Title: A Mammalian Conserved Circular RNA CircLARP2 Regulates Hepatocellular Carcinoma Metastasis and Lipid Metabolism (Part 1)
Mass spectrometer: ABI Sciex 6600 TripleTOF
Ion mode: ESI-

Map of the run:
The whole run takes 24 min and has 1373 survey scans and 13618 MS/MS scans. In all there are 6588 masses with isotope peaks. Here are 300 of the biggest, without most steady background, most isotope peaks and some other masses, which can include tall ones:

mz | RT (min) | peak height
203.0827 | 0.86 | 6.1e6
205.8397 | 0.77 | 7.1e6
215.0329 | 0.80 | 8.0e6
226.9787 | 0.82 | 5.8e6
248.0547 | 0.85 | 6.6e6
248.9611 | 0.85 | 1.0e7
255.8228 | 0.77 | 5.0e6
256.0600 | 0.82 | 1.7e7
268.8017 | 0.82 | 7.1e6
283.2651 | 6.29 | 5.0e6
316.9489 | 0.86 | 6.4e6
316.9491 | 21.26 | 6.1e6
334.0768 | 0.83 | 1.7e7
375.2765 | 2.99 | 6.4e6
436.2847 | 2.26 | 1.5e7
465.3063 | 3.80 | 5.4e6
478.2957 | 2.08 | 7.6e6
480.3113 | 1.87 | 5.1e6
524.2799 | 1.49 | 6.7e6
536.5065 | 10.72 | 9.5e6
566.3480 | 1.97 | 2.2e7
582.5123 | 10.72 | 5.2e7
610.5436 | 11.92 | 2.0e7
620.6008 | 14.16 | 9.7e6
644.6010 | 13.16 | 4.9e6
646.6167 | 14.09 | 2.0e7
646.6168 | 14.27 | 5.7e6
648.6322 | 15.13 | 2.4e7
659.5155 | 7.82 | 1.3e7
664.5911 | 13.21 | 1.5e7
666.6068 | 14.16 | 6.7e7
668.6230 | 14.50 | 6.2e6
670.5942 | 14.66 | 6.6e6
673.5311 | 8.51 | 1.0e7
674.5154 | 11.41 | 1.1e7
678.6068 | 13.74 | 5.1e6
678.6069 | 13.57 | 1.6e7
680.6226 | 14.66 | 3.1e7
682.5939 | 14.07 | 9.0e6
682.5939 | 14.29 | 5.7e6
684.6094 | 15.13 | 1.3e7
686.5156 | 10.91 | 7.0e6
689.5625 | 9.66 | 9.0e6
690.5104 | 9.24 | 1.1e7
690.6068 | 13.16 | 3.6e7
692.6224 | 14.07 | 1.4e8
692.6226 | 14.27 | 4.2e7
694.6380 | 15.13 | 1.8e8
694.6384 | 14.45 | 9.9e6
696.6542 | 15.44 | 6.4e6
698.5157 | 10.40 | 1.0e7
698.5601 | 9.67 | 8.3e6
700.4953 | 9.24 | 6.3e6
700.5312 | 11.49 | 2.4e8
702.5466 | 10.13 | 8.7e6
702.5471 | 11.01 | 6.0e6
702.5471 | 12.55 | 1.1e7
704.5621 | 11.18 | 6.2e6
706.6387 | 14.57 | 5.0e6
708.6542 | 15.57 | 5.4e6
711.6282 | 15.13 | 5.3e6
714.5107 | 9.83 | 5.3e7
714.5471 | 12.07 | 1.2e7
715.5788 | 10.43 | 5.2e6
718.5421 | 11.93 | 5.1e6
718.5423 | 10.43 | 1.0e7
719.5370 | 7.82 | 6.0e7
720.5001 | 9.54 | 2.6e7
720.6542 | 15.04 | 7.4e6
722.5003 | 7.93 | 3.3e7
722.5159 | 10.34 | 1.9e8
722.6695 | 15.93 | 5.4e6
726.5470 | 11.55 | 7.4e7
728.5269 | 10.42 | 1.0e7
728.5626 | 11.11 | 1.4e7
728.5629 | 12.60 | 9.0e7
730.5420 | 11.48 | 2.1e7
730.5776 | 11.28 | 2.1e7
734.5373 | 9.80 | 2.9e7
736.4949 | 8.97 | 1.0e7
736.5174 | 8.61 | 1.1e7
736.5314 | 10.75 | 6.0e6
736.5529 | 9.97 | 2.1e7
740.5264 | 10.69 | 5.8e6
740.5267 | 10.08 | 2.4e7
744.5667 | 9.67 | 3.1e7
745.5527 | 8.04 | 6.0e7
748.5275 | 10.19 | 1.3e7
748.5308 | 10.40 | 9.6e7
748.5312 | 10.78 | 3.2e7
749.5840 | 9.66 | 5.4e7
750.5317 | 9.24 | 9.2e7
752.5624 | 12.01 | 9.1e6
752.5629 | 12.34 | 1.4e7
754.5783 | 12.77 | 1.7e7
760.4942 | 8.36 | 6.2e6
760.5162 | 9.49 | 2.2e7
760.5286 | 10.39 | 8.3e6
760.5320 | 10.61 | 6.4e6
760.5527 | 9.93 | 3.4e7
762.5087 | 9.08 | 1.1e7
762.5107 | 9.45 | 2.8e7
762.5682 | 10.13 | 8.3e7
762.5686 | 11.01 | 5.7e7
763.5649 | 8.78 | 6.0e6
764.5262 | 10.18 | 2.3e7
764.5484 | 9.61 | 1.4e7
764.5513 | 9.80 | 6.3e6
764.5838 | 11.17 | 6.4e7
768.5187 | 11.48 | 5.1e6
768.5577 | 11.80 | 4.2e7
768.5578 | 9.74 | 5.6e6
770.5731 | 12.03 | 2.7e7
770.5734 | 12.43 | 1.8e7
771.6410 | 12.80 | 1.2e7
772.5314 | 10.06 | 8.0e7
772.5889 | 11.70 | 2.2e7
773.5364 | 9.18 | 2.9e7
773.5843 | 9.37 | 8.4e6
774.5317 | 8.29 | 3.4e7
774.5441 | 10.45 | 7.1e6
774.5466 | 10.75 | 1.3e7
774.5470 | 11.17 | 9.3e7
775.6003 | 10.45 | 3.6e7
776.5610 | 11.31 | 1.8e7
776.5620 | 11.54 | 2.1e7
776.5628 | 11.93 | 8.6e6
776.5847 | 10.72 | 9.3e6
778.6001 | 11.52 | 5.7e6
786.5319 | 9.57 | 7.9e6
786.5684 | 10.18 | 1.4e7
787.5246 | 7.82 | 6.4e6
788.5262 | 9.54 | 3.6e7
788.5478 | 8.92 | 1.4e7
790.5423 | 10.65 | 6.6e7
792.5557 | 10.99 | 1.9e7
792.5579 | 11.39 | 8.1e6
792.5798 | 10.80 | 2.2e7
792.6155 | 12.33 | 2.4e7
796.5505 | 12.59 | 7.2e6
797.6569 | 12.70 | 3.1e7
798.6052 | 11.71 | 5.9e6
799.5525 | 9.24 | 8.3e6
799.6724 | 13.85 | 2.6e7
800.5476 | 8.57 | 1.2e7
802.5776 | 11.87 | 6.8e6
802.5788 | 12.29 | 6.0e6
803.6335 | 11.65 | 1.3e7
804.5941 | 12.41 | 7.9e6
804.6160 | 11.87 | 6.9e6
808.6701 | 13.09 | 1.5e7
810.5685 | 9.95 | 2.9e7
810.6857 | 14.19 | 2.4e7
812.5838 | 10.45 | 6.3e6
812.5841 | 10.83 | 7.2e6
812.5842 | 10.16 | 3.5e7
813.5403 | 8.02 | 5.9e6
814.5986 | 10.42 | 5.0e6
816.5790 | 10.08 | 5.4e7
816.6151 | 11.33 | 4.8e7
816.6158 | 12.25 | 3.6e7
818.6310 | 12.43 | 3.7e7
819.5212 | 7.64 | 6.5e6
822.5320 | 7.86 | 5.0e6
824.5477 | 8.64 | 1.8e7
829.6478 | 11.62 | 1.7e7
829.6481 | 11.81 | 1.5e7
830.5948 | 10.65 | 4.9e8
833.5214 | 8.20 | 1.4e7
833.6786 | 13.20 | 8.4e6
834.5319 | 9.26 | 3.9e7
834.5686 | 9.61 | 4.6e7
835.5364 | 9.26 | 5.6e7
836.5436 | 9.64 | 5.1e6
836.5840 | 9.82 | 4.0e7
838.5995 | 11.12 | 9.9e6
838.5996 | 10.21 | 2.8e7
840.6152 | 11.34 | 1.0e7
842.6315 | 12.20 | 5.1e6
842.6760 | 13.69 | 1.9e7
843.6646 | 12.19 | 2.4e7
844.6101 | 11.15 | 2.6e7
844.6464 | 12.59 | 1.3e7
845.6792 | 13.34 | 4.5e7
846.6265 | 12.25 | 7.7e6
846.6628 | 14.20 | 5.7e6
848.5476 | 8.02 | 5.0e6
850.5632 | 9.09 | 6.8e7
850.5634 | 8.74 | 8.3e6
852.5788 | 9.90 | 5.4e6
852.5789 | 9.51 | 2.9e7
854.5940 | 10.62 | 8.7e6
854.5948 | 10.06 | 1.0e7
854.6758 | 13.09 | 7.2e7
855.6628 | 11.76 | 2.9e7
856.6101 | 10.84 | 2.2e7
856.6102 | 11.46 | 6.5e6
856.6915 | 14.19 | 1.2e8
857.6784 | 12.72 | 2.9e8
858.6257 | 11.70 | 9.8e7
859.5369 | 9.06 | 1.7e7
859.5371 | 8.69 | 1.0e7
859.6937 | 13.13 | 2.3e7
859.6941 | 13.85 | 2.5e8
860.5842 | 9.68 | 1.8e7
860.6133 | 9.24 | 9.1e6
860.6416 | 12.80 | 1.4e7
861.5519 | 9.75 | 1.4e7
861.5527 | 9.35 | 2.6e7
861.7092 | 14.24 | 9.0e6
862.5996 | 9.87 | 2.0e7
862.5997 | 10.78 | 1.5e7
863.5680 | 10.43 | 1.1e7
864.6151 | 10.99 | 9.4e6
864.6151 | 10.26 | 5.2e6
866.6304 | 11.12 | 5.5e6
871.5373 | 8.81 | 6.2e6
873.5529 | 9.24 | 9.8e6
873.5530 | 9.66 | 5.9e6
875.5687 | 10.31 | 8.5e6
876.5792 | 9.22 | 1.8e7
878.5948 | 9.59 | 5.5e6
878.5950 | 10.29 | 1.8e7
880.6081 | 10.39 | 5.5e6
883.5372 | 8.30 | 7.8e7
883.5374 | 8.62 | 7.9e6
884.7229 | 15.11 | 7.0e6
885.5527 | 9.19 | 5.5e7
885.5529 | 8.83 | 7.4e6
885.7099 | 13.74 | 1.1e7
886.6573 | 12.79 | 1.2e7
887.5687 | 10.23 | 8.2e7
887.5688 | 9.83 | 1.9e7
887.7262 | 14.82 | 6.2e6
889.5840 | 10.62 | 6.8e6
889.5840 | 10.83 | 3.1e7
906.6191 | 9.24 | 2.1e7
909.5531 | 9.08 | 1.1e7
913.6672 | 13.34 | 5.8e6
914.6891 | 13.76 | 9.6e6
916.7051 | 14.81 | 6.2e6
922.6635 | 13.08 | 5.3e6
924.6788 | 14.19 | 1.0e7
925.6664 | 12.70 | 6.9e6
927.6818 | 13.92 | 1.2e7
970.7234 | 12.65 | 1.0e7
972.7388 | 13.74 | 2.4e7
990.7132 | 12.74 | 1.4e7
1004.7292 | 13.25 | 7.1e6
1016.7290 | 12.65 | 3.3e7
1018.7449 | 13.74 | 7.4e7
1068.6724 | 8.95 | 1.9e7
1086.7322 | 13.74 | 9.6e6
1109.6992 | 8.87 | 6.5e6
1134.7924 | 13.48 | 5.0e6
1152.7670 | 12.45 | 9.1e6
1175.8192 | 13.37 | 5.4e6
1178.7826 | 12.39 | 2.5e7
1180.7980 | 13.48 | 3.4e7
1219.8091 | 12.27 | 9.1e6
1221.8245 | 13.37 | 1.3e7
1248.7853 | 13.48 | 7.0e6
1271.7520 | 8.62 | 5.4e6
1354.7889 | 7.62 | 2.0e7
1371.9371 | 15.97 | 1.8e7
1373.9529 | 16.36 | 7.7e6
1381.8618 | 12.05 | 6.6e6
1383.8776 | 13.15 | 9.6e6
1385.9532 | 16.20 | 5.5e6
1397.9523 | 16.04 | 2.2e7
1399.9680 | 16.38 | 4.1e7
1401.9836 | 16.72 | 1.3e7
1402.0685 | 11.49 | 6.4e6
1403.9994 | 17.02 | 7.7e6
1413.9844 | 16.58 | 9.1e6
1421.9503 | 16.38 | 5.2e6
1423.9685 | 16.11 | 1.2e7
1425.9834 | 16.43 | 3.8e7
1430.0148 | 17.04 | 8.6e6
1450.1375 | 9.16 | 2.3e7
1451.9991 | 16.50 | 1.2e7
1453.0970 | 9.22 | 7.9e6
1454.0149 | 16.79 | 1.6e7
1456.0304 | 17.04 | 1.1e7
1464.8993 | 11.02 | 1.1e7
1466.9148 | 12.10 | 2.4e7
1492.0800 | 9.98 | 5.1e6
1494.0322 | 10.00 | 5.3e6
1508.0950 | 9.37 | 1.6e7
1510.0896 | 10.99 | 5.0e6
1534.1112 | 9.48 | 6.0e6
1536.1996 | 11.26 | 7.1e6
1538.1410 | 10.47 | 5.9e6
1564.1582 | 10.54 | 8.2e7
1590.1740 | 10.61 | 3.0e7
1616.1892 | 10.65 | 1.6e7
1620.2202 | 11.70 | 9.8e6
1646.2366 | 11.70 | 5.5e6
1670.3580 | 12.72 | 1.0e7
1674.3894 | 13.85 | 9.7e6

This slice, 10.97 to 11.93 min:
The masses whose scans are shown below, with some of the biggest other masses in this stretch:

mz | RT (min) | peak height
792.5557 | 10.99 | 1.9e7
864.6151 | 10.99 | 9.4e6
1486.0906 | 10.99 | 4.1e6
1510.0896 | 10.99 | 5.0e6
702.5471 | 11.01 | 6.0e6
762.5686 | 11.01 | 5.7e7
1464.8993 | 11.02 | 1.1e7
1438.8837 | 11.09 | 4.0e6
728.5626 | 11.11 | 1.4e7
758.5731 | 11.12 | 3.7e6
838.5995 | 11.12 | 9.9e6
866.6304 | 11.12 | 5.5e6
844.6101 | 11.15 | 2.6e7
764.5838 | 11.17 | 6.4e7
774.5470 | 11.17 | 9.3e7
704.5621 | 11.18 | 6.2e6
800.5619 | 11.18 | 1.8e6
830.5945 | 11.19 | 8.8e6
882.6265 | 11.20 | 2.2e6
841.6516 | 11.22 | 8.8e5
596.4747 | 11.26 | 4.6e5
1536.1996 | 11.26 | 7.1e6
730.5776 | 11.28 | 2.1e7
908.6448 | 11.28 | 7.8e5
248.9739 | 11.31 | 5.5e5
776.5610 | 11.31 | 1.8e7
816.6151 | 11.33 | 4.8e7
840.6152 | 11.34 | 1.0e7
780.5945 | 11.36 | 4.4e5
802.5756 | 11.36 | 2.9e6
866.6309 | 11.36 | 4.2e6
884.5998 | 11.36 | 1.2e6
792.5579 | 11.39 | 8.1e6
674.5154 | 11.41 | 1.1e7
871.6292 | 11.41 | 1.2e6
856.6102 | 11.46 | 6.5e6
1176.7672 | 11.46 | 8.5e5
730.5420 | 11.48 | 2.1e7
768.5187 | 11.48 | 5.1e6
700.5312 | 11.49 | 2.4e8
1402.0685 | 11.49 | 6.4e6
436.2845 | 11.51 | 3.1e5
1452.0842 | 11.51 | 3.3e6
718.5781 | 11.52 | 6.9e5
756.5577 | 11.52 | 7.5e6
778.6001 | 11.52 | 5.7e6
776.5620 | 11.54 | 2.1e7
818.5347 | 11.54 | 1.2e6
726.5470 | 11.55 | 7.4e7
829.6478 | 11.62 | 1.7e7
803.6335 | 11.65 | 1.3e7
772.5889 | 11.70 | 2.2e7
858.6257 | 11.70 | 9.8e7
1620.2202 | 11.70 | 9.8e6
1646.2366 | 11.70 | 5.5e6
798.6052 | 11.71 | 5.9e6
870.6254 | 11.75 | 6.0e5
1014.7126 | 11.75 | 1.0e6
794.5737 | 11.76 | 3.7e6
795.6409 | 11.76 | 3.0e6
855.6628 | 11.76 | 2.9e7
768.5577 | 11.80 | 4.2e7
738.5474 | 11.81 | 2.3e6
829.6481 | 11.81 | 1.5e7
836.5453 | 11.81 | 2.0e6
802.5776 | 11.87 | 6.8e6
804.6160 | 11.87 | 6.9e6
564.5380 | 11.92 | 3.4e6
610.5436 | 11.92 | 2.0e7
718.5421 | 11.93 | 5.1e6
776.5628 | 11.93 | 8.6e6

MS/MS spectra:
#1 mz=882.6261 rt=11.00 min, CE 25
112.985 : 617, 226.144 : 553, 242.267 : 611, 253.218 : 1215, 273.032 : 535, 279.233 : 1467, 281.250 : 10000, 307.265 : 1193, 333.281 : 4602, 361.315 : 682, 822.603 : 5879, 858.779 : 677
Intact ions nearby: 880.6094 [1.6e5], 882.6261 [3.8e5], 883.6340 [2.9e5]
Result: phosphatidylcholine; PC 18:1_22:3; C48H88NO8P; [M+HCOO]-. Double-bond positions are not determined.
Peaks: 822.603 C47H85NO8P- loss of C2H4O2; 333.281 C22H37O2-; 307.265 C20H35O2-; 281.250 C18H33O2-; 279.233 C18H31O2-; 273.032 C14H10O4P-; 253.218 C16H29O2-

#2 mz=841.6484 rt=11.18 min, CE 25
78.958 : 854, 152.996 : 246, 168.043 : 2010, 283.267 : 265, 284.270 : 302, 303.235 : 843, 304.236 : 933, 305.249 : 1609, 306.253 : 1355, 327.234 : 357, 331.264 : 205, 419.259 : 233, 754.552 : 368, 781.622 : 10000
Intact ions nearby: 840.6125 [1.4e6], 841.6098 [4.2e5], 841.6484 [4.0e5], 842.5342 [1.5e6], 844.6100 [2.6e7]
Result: Ion formula probably C47H90N2O8P-. The spectrum may be mixed.

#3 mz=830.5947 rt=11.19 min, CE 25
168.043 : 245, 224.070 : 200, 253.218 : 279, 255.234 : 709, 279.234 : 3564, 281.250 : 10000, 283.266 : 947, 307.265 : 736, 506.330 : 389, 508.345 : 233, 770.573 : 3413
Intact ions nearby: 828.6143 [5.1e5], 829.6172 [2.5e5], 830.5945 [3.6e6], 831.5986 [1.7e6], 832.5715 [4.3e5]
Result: Fragments are those of a phosphatidylcholine. Mass fits PC 18:1_18:1, C44H84NO8P, as [M+HCOO]-.
Peaks: 770.573 C43H81NO8P- loss of C2H4O2; 307.265 C20H35O2-; 281.250 C18H33O2-; 279.234 C18H31O2-; 255.234 C16H31O2-

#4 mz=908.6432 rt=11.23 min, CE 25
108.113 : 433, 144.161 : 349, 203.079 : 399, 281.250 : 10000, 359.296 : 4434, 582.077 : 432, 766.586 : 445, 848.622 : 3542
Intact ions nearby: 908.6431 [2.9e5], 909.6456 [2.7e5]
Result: Lipid: PC 18:1_24:4 (C50H90NO8P, [M+HCOO]-).
Peaks: 848.622 C49H87NO8P- loss of C2H4O2; 359.296 C24H39O2-; 281.250 C18H33O2-

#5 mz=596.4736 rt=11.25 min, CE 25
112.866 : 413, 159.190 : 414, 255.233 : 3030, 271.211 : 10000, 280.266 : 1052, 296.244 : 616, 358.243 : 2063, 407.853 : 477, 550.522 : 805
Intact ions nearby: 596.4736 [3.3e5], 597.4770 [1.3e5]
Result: [M-H]- of C35H67NO4S; a weak lead is 2-(hexadecanoylamino)-3-hexadecanoylsulfanylpropanoic acid, CCCCCCCCCCCCCCCC(=O)NC(CSC(=O)CCCCCCCCCCCCCCC)C(=O)O or something close to it. Estimated probability 0.55.
Peaks: 358.243 C19H36NO3S-; 280.266 C18H34NO-; 271.211 C16H31OS-; 255.233 C16H31O2-

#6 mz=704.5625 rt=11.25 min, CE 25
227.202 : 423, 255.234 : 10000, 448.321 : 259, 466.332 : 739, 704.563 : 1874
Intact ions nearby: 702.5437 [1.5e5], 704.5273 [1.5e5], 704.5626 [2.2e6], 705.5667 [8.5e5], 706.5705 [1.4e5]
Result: Ion formula C39H79NO7P-; adduct and structure open. Estimated probability 0.98.
Peaks: 704.563 precursor; 466.332 C23H49NO6P-; 255.234 C16H31O2-; 227.202 C14H27O2-

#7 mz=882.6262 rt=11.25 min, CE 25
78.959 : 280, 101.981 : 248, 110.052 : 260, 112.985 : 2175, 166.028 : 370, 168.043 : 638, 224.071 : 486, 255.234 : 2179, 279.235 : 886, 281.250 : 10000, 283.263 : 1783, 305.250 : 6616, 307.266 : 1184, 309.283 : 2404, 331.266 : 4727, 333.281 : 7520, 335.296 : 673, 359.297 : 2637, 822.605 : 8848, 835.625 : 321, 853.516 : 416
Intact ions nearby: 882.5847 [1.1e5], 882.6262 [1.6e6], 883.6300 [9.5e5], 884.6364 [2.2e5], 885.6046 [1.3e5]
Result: The fragments point to phosphatidylcholine: PC 18:1_22:3, C48H88NO8P, [M+HCOO]-. Double-bond positions are not determined.
Peaks: 822.605 C47H85NO8P- loss of C2H4O2; 359.297 C24H39O2-; 335.296 C22H39O2-; 333.281 C22H37O2-; 331.266 C22H35O2-; 305.250 C20H33O2-; 281.250 C18H33O2-; 255.234 C16H31O2-; 224.071 C7H15NO5P-; 168.043 C4H11NO4P-

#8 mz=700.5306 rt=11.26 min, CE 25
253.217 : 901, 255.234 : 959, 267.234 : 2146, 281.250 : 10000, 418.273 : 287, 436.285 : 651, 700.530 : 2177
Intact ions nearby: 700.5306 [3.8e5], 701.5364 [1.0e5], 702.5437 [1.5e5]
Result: Ion C39H75NO7P-, likely [M-H]- of C39H76NO7P; structure open. Estimated probability 0.97.
Peaks: 700.530 precursor; 436.285 C21H43NO6P-; 281.250 C18H33O2-; 267.234 C17H31O2-; 255.234 C16H31O2-; 253.217 C16H29O2-

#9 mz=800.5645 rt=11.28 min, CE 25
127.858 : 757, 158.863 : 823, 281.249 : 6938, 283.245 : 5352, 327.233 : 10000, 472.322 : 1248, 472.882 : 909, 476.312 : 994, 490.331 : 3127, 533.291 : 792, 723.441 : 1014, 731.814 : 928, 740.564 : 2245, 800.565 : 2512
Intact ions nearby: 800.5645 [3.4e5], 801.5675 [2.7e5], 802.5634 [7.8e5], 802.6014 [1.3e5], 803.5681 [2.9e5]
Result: Ion C47H79NO7P-, likely [M-H]- of C47H80NO7P; structure open. Estimated probability 0.91.
Peaks: 800.565 precursor; 490.331 C25H49NO6P-; 472.322 C25H47NO5P-; 327.233 C22H31O2-; 281.249 C18H33O2-

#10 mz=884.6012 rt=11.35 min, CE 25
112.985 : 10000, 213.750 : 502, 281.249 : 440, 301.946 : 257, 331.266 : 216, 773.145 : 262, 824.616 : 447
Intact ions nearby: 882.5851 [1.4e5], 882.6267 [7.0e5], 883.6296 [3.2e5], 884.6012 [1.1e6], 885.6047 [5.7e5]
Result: Ion formula C46H88NNaO11P-; adduct and structure open. Another ion of the same compound would help confirm this.

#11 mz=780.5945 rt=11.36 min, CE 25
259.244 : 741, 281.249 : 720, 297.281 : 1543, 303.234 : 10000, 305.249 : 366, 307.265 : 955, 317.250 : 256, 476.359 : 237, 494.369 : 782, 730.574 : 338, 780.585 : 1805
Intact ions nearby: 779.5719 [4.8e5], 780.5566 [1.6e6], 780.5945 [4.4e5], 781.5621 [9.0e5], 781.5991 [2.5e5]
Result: Ion C45H83NO7P-, likely [M-H]- of C45H84NO7P; structure open. Estimated probability 0.90. The spectrum may be mixed.
Peaks: 780.585 precursor; 307.265 C20H35O2-; 303.234 C20H31O2-; 297.281 C19H37O2-; 281.249 C18H33O2-; 259.244 C19H31-

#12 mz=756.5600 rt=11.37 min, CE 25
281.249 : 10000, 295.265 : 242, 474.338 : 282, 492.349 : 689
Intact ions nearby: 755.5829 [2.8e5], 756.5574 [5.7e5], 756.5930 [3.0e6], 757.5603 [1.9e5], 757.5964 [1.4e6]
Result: Ion formula probably C42H79NO8P-. Another ion of the same compound would help confirm this. Estimated probability 0.55. The spectrum may be mixed.
Peaks: 492.349 C25H51NO6P-; 281.249 C18H33O2-

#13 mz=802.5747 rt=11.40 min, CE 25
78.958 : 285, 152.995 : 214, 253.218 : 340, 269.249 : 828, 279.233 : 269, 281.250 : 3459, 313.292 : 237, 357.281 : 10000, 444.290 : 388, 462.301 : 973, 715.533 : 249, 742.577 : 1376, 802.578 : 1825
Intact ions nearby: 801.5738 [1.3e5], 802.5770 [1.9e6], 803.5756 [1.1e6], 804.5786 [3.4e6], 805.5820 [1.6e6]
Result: Ion formula probably C45H82NNaO7P-.
Peaks: 802.578 precursor; 462.301 C23H45NO6P-; 357.281 C24H37O2-; 281.250 C18H33O2-; 269.249 C17H33O2-

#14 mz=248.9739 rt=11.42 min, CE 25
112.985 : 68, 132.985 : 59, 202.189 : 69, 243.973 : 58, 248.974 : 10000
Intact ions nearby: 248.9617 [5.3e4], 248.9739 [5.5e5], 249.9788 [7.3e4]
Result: Reads as inorganic or metal-containing ion. Estimated probability 0.65.

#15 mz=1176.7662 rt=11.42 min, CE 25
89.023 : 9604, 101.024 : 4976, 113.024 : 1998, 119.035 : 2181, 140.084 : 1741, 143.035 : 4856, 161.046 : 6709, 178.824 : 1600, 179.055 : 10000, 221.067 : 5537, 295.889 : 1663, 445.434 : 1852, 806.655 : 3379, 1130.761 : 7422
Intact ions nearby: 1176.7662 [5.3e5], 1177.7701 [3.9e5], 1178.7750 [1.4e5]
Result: Ion formula probably C61H110NO20-. Estimated probability 0.75.
Peaks: 1130.761 C60H108NO18- loss of CH2O2; 806.655 C48H88NO8-; 221.067 C8H13O7-; 161.046 C6H9O5-; 143.035 C6H7O4-; 119.035 C4H7O4-; 113.024 C5H5O3-; 101.024 C4H5O3-

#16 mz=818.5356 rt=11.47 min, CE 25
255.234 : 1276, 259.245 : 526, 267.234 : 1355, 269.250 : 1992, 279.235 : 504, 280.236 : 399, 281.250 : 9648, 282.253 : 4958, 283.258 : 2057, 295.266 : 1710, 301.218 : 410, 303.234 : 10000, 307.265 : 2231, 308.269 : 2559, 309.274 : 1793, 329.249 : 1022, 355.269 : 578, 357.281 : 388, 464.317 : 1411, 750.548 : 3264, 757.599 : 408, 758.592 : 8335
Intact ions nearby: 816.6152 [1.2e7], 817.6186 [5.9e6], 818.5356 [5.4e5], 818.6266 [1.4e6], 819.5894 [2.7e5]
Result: Likely the lipid PE O-38:5 (C43H78NO7P, [M-H+HCOONa]-). Another ion of the same compound would help confirm this. Estimated probability 0.86. The spectrum may be mixed.
Peaks: 750.548 C43H77NO7P- loss of CHNaO2; 329.249 C22H33O2-; 307.265 C20H35O2-; 303.234 C20H31O2-; 301.218 C20H29O2-; 295.266 C19H35O2-; 281.250 C18H33O2-; 269.250 C17H33O2-; 267.234 C17H31O2-; 255.234 C16H31O2-

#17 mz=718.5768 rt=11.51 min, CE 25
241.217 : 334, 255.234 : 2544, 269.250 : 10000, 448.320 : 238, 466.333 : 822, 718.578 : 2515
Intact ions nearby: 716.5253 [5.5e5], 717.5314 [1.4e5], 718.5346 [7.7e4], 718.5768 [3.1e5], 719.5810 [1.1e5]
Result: Ion formula probably C40H81NO7P-. Estimated probability 0.65.
Peaks: 718.578 precursor; 466.333 C23H49NO6P-; 269.250 C17H33O2-; 255.234 C16H31O2-

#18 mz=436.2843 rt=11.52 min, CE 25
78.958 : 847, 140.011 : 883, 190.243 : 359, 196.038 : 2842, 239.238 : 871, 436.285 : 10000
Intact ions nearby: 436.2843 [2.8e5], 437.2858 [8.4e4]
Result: Ion formula C21H43NO6P-; adduct and structure open.

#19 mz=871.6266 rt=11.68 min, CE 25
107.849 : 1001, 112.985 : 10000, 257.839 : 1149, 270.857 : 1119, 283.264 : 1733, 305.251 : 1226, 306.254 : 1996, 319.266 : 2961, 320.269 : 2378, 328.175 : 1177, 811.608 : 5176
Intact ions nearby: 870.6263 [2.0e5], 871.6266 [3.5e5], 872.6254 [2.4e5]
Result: Ion formula probably C48H89NO10P-. What was isolated is the M+1 isotope of that ion.

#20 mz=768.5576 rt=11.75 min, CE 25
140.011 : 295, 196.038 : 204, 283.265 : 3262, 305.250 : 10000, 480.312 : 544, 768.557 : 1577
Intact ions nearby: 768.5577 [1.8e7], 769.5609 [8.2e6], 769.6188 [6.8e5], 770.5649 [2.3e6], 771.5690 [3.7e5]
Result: The fragments point to phosphatidylethanolamine: PE 18:0_20:3, C43H80NO8P, [M-H]-.
Peaks: 768.557 precursor; 480.312 C23H47NO7P-; 305.250 C20H33O2-; 283.265 C18H35O2-

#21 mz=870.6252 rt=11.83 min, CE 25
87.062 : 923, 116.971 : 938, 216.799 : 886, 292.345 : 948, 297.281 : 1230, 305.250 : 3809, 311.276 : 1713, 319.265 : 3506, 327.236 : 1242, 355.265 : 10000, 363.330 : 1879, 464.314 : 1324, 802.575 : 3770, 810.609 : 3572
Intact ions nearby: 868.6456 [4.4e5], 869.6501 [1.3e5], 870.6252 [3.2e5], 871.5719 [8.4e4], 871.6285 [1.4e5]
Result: Ion formula probably C48H89NO10P-. Another ion of the same compound would help confirm this. Estimated probability 0.87.
Peaks: 802.575 C44H83O10P-•; 355.265 C24H35O2-; 319.265 C21H35O2-; 311.276 C23H35-; 305.250 C20H33O2-; 297.281 C19H37O2-

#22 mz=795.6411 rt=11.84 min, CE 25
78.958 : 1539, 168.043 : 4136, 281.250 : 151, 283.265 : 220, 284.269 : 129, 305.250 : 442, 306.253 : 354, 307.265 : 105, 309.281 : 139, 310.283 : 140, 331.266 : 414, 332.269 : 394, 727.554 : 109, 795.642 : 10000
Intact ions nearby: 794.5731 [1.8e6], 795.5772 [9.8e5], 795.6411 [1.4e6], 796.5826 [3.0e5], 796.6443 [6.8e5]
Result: Likely the lipid SM 41:3;O2 (C46H89N2O6P, [M-H]-). Estimated probability 0.85.
Peaks: 795.642 precursor; 331.266 C22H35O2-; 305.250 C20H33O2-; 283.265 C18H35O2-; 168.043 C4H11NO4P-

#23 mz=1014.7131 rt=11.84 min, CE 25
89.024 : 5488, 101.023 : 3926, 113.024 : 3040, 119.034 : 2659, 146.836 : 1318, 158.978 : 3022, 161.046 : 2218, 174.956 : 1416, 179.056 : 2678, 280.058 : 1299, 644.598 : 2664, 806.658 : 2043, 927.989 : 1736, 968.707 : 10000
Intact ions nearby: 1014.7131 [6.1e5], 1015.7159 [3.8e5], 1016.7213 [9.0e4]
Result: Ion formula probably C55H100NO15-. Estimated probability 0.75.
Peaks: 968.707 C54H98NO13- loss of CH2O2; 161.046 C6H9O5-; 119.034 C4H7O4-; 113.024 C5H5O3-; 89.024 C3H5O3-

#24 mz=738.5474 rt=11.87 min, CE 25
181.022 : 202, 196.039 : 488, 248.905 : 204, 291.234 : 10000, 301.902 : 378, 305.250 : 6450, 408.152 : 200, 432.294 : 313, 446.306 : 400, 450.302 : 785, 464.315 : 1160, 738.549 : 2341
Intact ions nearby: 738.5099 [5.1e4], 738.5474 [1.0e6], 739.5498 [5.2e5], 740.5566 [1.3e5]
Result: Ion C42H77NO7P-, likely [M-H]- of C42H78NO7P; structure open. Estimated probability 0.96. Class: Glycerophospholipids.
Peaks: 738.549 precursor; 464.315 C23H47NO6P-; 450.302 C22H45NO6P-; 446.306 C23H45NO5P-; 305.250 C20H33O2-; 291.234 C19H31O2-; 196.039 C5H11NO5P-

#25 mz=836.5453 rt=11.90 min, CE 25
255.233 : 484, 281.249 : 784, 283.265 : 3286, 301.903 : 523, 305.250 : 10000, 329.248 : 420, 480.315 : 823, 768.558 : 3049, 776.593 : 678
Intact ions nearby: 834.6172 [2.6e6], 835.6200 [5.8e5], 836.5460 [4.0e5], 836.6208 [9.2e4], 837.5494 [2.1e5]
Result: Appears at about the same time as scan 20, and together they fit one molecule, C43H80NO8P, as [M-H]- there and [M-H+HCOONa]- here. Likely the lipid PE 38:3 (C43H80NO8P, [M-H+HCOONa]-). Another ion of the same compound would help confirm this. Estimated probability 0.90.
Peaks: 768.558 C43H79NO8P- loss of CHNaO2; 305.250 C20H33O2-; 283.265 C18H35O2-; 281.249 C18H33O2-; 255.233 C16H31O2-

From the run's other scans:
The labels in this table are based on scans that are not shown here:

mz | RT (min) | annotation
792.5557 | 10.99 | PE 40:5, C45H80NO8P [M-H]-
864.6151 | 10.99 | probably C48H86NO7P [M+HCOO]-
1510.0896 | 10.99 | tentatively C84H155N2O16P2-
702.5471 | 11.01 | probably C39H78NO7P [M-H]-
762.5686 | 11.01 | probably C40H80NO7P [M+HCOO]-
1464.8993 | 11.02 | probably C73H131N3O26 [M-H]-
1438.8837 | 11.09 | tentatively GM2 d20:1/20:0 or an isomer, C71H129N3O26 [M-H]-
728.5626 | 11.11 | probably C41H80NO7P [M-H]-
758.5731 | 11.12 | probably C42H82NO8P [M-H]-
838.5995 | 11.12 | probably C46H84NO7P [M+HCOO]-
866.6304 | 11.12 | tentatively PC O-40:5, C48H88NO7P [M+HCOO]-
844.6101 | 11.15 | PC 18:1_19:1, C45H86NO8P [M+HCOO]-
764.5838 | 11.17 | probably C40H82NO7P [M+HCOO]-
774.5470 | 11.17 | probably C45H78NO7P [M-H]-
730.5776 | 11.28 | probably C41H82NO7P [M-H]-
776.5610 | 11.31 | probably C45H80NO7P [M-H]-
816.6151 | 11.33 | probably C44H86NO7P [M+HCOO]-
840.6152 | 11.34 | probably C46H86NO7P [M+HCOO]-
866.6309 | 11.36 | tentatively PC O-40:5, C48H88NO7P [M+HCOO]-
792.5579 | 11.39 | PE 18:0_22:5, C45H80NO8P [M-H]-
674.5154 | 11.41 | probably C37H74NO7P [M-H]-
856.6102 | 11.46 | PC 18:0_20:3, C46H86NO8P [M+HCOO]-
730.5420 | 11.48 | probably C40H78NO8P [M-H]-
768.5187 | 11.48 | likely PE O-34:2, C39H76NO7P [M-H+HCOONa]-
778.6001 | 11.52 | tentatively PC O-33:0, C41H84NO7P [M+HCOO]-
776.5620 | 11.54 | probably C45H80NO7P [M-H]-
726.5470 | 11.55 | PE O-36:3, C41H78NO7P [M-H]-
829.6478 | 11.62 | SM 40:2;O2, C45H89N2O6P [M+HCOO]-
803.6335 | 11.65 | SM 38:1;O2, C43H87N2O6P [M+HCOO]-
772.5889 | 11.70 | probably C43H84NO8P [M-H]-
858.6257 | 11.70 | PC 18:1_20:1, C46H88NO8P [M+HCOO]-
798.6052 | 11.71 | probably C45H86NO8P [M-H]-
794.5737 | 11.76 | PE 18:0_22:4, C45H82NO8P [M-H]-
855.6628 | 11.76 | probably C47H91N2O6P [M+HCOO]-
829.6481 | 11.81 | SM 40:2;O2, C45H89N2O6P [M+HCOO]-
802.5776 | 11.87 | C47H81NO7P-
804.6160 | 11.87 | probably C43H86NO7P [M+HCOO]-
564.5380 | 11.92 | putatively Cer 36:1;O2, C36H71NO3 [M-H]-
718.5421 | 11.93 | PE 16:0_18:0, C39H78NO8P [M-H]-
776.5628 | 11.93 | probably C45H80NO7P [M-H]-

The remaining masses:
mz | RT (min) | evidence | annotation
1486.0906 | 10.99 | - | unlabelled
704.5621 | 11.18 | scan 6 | C39H79NO7P-
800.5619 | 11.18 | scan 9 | probably C47H80NO7P [M-H]-
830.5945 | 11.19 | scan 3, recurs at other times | PC 18:1_18:1, C44H84NO8P [M+HCOO]- (perhaps background, or a peak's tail)
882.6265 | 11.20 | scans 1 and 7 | PC 18:1_22:3, C48H88NO8P [M+HCOO]-
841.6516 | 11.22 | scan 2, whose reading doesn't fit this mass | unlabelled
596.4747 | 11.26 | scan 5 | tentatively 2-(hexadecanoylamino)-3-hexadecanoylsulfanylpropanoic acid or an isomer, C35H67NO4S [M-H]-
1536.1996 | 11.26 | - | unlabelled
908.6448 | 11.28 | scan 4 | PC 18:1_24:4, C50H90NO8P [M+HCOO]-
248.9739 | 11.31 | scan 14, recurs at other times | probably an inorganic or metal-containing ion (perhaps background, or a peak's tail)
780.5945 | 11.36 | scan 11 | probably C45H84NO7P [M-H]- (the spectrum may be mixed)
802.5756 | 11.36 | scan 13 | tentatively C45H82NNaO7P-
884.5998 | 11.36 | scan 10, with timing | probably [M+HCOO+HCOONa]- of the molecule that gives 816.6151 (C44H86NO7P)
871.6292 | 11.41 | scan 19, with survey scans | probably an isotope peak of 870.6265
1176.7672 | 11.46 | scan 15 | tentatively C61H110NO20-
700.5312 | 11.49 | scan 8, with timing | probably [M-H]- of the molecule that gives 768.5187 (likely PE O-34:2)
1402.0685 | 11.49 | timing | probably [2M-H]- of the molecule that gives 768.5187 (likely PE O-34:2)
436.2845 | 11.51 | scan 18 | probably C21H43NO6P-
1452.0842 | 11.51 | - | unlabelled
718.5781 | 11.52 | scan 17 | tentatively C40H81NO7P-
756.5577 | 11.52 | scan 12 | tentatively C42H79NO8P- (the spectrum may be mixed)
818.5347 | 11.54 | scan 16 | likely PE O-38:5, C43H78NO7P [M-H+HCOONa]- (the spectrum may be mixed)
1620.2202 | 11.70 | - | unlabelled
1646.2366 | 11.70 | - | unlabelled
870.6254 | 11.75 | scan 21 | tentatively C48H89NO10P-
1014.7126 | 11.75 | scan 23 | tentatively C55H100NO15-
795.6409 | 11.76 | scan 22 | likely SM 41:3;O2, C46H89N2O6P [M-H]-
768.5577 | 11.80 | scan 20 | PE 18:0_20:3, C43H80NO8P [M-H]-
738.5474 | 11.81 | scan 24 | probably C42H78NO7P [M-H]-
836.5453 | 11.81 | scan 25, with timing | probably [M-H+HCOONa]- of the molecule that gives 768.5577 (PE 18:0_20:3)
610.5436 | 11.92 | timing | probably [M+HCOO]- of the molecule that gives 564.5380 (putatively Cer 36:1;O2)

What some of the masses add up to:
- At 11.33 min, 2 masses probably come from one molecule, C44H86NO7P: 816.6151 [M+HCOO]- and 884.5998 [M+HCOO+HCOONa]-.
- At 11.48 min, 3 masses probably come from one molecule, likely PE O-34:2 (C39H76NO7P): 768.5187 [M-H+HCOONa]-, 700.5312 [M-H]- and 1402.0685 [2M-H]-.
- At 11.80 min, 2 masses probably come from one molecule, PE 18:0_20:3 (C43H80NO8P): 768.5577 [M-H]- and 836.5453 [M-H+HCOONa]-.
- At 11.92 min, 2 masses probably come from one molecule, putatively Cer 36:1;O2 (C36H71NO3): 564.5380 [M-H]- and 610.5436 [M+HCOO]-.